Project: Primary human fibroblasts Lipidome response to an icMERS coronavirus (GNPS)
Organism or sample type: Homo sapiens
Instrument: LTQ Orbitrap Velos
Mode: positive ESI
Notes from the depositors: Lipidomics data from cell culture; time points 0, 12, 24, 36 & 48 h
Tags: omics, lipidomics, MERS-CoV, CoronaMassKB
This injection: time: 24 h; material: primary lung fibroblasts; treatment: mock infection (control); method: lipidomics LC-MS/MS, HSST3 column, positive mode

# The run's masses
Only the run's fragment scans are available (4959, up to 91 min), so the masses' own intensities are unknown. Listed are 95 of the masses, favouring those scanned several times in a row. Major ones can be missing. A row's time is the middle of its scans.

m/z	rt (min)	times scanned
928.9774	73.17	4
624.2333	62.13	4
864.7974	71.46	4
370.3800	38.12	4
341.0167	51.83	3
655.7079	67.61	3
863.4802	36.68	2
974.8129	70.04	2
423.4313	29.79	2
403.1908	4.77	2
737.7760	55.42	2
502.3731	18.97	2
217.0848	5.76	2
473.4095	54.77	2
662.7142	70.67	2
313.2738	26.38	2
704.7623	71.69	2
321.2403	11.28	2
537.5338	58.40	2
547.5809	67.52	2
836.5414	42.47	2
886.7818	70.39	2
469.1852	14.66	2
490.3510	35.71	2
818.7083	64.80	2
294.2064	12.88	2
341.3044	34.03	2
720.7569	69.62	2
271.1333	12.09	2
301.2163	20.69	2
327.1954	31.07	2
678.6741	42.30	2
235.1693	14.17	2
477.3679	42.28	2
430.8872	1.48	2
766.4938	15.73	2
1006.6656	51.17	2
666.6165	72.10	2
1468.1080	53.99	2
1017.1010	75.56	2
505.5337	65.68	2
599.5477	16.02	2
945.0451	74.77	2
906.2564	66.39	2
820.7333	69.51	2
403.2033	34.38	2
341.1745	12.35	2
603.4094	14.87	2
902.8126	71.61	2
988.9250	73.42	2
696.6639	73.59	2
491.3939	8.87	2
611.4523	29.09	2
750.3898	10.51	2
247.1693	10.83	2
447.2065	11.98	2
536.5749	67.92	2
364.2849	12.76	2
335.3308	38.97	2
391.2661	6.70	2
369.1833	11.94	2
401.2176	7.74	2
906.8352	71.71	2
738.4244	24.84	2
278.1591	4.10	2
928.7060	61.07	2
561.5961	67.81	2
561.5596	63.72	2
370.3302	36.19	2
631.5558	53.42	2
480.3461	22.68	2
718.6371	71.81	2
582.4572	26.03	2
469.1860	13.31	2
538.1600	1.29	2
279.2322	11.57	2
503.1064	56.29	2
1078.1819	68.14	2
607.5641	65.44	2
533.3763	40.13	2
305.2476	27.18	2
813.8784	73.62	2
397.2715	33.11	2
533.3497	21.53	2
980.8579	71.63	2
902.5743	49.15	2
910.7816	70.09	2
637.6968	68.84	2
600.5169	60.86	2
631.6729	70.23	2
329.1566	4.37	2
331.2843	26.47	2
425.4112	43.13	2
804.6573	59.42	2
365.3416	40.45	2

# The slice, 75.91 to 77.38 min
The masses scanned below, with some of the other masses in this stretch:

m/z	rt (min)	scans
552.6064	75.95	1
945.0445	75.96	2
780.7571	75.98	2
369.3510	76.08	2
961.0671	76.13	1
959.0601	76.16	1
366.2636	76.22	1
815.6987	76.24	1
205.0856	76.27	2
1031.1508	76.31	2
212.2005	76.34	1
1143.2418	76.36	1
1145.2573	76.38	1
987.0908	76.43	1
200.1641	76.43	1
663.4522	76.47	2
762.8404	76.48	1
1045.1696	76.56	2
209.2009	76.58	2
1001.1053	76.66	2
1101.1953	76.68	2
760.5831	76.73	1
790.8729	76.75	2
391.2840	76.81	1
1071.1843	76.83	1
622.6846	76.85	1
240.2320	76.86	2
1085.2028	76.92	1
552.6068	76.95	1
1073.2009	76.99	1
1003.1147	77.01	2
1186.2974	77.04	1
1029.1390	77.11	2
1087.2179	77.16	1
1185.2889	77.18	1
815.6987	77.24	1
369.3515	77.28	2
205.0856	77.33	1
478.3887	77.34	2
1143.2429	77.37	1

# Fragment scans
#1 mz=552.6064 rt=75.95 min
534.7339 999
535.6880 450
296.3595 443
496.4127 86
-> Likely inorganic or metal-containing ion. Confidence 0.80.

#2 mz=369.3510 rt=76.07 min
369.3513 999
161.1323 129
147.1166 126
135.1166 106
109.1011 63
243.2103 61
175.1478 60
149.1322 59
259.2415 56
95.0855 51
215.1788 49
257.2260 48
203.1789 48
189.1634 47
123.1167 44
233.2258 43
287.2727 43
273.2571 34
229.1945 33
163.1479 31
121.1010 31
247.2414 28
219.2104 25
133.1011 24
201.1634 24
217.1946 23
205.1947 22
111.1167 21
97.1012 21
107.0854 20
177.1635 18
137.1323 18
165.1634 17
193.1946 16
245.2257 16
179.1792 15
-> Ion formula C27H45+; adduct and structure open. Confidence 1.00. Likely class: Steroids and steroid derivatives.
Peak assignments: m/z 95.0855 C7H11+; m/z 97.1012 C7H13+; m/z 107.0854 C8H11+; m/z 109.1011 C8H13+; m/z 111.1167 C8H15+; m/z 121.1010 C9H13+; m/z 123.1167 C9H15+; m/z 133.1011 C10H13+; m/z 135.1166 C10H15+; m/z 137.1323 C10H17+; m/z 147.1166 C11H15+; m/z 149.1322 C11H17+; m/z 161.1323 C12H17+; m/z 163.1479 C12H19+; m/z 165.1634 C12H21+; m/z 175.1478 C13H19+; m/z 177.1635 C13H21+; m/z 179.1792 C13H23+; m/z 189.1634 C14H21+; m/z 193.1946 C14H25+; m/z 201.1634 C15H21+; m/z 203.1789 C15H23+; m/z 205.1947 C15H25+; m/z 215.1788 C16H23+; m/z 217.1946 C16H25+; m/z 219.2104 C16H27+; m/z 229.1945 C17H25+; m/z 233.2258 C17H29+; m/z 243.2103 C18H27+; m/z 245.2257 C18H29+; m/z 247.2414 C18H31+; m/z 257.2260 C19H29+; m/z 259.2415 C19H31+; m/z 273.2571 C20H33+ (loss of C7H12); m/z 287.2727 C21H35+ (loss of C6H10); m/z 369.3513 C27H45+ (precursor)

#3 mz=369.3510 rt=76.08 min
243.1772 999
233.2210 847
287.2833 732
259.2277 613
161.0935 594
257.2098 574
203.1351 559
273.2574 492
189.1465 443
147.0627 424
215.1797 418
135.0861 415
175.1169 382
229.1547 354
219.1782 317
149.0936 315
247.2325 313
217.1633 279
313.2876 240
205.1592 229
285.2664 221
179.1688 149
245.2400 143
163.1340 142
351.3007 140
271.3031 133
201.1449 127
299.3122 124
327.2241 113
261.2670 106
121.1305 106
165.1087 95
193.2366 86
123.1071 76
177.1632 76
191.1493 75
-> Ion formula C27H45+; adduct and structure open. A better scan would help confirm this. Much of the strong signal is not assigned to this ion.

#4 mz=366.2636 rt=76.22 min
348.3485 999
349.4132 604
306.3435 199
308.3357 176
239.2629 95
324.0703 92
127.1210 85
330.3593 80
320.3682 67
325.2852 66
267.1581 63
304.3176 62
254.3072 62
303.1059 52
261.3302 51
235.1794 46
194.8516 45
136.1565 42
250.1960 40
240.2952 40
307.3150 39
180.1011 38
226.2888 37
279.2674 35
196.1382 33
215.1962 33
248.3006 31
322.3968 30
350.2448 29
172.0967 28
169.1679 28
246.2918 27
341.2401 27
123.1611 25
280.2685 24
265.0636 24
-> Tentative composition C21H36NO4+. A better scan would help confirm this. Much of the strong signal is not assigned to this ion.

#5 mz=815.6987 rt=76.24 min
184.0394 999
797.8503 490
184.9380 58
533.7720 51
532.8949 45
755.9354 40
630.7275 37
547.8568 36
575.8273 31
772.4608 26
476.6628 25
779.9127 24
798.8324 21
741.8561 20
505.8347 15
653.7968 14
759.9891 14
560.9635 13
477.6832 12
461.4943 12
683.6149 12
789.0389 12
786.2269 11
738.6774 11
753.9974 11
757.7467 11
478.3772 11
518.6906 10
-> Tentative composition C47H96N2O6P+.

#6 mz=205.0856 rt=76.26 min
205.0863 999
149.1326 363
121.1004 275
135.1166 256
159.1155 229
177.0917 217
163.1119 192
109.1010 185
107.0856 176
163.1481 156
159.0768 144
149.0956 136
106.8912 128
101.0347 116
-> Ion formula C12H13O3+; adduct and structure open. A better scan would help confirm this.

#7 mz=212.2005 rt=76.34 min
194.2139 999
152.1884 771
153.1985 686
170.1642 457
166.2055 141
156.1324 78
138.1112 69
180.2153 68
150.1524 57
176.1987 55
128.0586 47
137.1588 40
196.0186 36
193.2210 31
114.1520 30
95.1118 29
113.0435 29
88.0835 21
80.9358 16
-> Tentative composition C13H26NO+. A better scan would help confirm this. Much of the strong signal is not assigned to this ion.

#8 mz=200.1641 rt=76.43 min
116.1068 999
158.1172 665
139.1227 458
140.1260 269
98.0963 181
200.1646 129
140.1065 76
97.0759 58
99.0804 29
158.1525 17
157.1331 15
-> C11H22NO2+; most likely C11H21NO2 as [M+H]+. No structure assigned. Confidence 0.74.
Peak assignments: m/z 98.0963 C6H12N+; m/z 116.1068 C6H14NO+ (loss of C5H8O); m/z 140.1065 C8H14NO+ (loss of C3H8O); m/z 158.1172 C8H16NO2+ (loss of C3H6); m/z 200.1646 C11H22NO2+ (precursor)

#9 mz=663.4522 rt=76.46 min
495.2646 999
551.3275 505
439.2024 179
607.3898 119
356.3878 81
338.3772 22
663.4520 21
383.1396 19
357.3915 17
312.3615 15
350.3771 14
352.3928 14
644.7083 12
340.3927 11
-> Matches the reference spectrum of Tris(2,4-di-tert-butylphenyl)phosphate. Formula C42H63O4P, ion [M+H]+, structure CC(C)(C)c1ccc(OP(=O)(Oc2ccc(C(C)(C)C)cc2C(C)(C)C)Oc2ccc(C(C)(C)C)cc2C(C)(C)C)c(C(C)(C)C)c1. Isomers are not excluded. (Organic acids and derivatives > Organic phosphoric acids and derivatives).
Peak assignments: m/z 383.1396 C22H24O4P+; m/z 439.2024 C26H32O4P+; m/z 495.2646 C30H40O4P+; m/z 551.3275 C34H48O4P+; m/z 607.3898 C38H56O4P+ (loss of C4H8); m/z 663.4520 C42H64O4P+ (precursor)

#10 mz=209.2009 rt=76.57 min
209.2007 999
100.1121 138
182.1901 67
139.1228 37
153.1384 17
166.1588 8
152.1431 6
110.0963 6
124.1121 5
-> C13H25N2+; most likely C13H24N2 as [M+H]+. No structure assigned. Confidence 0.82.
Peak assignments: m/z 100.1121 C6H14N+; m/z 110.0963 C7H12N+ (loss of C6H13N); m/z 139.1228 C8H15N2+ (loss of C5H10); m/z 152.1431 C10H18N+ (loss of C3H7N); m/z 153.1384 C9H17N2+ (loss of C4H8); m/z 166.1588 C11H20N+ (loss of C2H5N); m/z 182.1901 C12H24N+ (loss of HCN); m/z 209.2007 C13H25N2+ (precursor)

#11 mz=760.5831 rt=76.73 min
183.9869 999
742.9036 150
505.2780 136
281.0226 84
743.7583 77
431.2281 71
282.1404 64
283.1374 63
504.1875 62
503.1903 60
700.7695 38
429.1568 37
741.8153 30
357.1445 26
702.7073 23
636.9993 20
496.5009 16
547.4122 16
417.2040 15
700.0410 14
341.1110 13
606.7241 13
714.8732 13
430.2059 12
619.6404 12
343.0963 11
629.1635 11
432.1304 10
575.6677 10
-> Tentative composition C42H83NO8P+.

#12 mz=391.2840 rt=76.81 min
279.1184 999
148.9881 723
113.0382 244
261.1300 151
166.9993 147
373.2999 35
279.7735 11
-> Tentative composition C24H39O4+. A better scan would help confirm this. Much of the strong signal is not assigned to this ion.

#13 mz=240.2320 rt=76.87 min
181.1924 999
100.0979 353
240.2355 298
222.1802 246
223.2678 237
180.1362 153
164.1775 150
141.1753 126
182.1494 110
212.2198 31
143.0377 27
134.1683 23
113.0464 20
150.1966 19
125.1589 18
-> Tentative composition C15H30NO+. A better scan would help confirm this. Much of the strong signal is not assigned to this ion.

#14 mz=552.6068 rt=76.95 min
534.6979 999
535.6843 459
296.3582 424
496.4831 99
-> Likely inorganic or metal-containing ion. A better scan would help confirm this. Confidence 0.77.

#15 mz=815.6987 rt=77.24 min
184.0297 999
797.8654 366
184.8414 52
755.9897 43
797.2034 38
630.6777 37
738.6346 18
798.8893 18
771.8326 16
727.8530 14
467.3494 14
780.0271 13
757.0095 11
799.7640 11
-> Ion formula C47H96N2O6P+; adduct and structure open. A better scan would help confirm this. Confidence 0.92.

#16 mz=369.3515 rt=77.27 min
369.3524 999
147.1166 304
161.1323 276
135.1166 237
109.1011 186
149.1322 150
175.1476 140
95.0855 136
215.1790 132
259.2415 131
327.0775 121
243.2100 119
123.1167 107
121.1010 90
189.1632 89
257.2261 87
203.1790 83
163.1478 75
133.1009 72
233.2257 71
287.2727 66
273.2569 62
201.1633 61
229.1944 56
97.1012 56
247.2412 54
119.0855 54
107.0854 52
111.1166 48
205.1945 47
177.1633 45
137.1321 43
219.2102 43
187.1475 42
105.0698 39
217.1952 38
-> Ion formula C27H45+; adduct and structure open. Confidence 1.00. Likely class: Steroids and steroid derivatives.
Peak assignments: m/z 95.0855 C7H11+; m/z 97.1012 C7H13+; m/z 105.0698 C8H9+; m/z 107.0854 C8H11+; m/z 109.1011 C8H13+; m/z 111.1166 C8H15+; m/z 119.0855 C9H11+; m/z 121.1010 C9H13+; m/z 123.1167 C9H15+; m/z 133.1009 C10H13+; m/z 135.1166 C10H15+; m/z 137.1321 C10H17+; m/z 147.1166 C11H15+; m/z 149.1322 C11H17+; m/z 161.1323 C12H17+; m/z 163.1478 C12H19+; m/z 175.1476 C13H19+; m/z 177.1633 C13H21+; m/z 187.1475 C14H19+; m/z 189.1632 C14H21+; m/z 201.1633 C15H21+; m/z 203.1790 C15H23+; m/z 205.1945 C15H25+; m/z 215.1790 C16H23+; m/z 217.1952 C16H25+; m/z 219.2102 C16H27+; m/z 229.1944 C17H25+; m/z 233.2257 C17H29+; m/z 243.2100 C18H27+; m/z 247.2412 C18H31+; m/z 257.2261 C19H29+; m/z 259.2415 C19H31+; m/z 273.2569 C20H33+ (loss of C7H12); m/z 287.2727 C21H35+ (loss of C6H10); m/z 369.3524 C27H45+ (precursor)

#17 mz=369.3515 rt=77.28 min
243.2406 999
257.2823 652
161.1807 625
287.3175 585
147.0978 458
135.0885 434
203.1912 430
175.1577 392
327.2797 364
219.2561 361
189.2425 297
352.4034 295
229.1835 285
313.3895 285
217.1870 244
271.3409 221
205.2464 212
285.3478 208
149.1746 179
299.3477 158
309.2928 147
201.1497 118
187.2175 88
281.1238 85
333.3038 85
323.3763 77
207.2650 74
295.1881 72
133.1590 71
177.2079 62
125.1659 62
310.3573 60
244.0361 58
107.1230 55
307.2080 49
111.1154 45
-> Ion formula C27H45+; adduct and structure open. A better scan would help confirm this.

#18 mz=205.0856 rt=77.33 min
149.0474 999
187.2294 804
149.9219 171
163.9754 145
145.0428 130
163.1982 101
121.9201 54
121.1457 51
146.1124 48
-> Tentative composition C12H13O3+. A better scan would help confirm this. Much of the strong signal is not assigned to this ion.

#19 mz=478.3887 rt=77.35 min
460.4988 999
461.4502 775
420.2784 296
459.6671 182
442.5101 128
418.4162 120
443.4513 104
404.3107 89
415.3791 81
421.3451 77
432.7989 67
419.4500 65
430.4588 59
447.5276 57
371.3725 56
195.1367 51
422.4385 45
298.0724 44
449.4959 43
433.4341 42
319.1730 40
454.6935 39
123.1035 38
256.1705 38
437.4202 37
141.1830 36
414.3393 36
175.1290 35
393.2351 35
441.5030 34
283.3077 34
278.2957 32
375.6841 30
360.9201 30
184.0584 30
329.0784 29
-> Tentative composition C29H52NO4+. A better scan would help confirm this. Much of the strong signal is not assigned to this ion.

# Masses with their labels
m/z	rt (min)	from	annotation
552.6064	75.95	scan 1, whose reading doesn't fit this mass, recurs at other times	unknown (perhaps background, or a peak's tail)
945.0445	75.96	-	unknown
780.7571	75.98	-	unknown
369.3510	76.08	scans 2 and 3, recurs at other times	C27H45+ (perhaps background, or a peak's tail)
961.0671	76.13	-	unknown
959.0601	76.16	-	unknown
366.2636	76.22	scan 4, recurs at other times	tentatively C21H36NO4+ (the spectrum may be mixed) (perhaps background, or a peak's tail)
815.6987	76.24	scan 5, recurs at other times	tentatively C47H96N2O6P+ (perhaps background, or a peak's tail)
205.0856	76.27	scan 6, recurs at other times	probably C12H13O3+ (perhaps background, or a peak's tail)
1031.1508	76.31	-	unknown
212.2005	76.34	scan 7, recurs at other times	tentatively C13H26NO+ (the spectrum may be mixed) (perhaps background, or a peak's tail)
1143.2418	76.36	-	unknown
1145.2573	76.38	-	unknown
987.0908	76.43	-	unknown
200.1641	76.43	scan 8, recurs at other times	probably C11H21NO2 [M+H]+ (perhaps background, or a peak's tail)
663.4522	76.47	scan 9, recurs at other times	putatively Tris(2,4-di-tert-butylphenyl)phosphate, C42H63O4P [M+H]+, usually a lab contaminant (perhaps background, or a peak's tail)
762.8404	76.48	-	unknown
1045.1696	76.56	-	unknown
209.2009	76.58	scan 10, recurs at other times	probably C13H24N2 [M+H]+ (perhaps background, or a peak's tail)
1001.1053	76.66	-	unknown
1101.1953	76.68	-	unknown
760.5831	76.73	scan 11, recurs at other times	tentatively C42H83NO8P+ (perhaps background, or a peak's tail)
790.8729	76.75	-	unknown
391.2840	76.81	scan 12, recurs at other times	tentatively C24H39O4+ (the spectrum may be mixed) (perhaps background, or a peak's tail)
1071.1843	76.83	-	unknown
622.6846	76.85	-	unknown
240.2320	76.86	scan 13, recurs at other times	tentatively C15H30NO+ (the spectrum may be mixed) (perhaps background, or a peak's tail)
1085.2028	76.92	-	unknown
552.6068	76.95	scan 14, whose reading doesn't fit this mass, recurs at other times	unknown (perhaps background, or a peak's tail)
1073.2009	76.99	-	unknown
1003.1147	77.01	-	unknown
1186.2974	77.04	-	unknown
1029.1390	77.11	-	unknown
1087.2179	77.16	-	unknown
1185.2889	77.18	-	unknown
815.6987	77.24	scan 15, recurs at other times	probably C47H96N2O6P+ (perhaps background, or a peak's tail)
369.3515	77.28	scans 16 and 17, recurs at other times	C27H45+ (perhaps background, or a peak's tail)
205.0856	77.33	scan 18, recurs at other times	tentatively C12H13O3+ (the spectrum may be mixed) (perhaps background, or a peak's tail)
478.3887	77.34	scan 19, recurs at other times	tentatively C29H52NO4+ (the spectrum may be mixed) (perhaps background, or a peak's tail)
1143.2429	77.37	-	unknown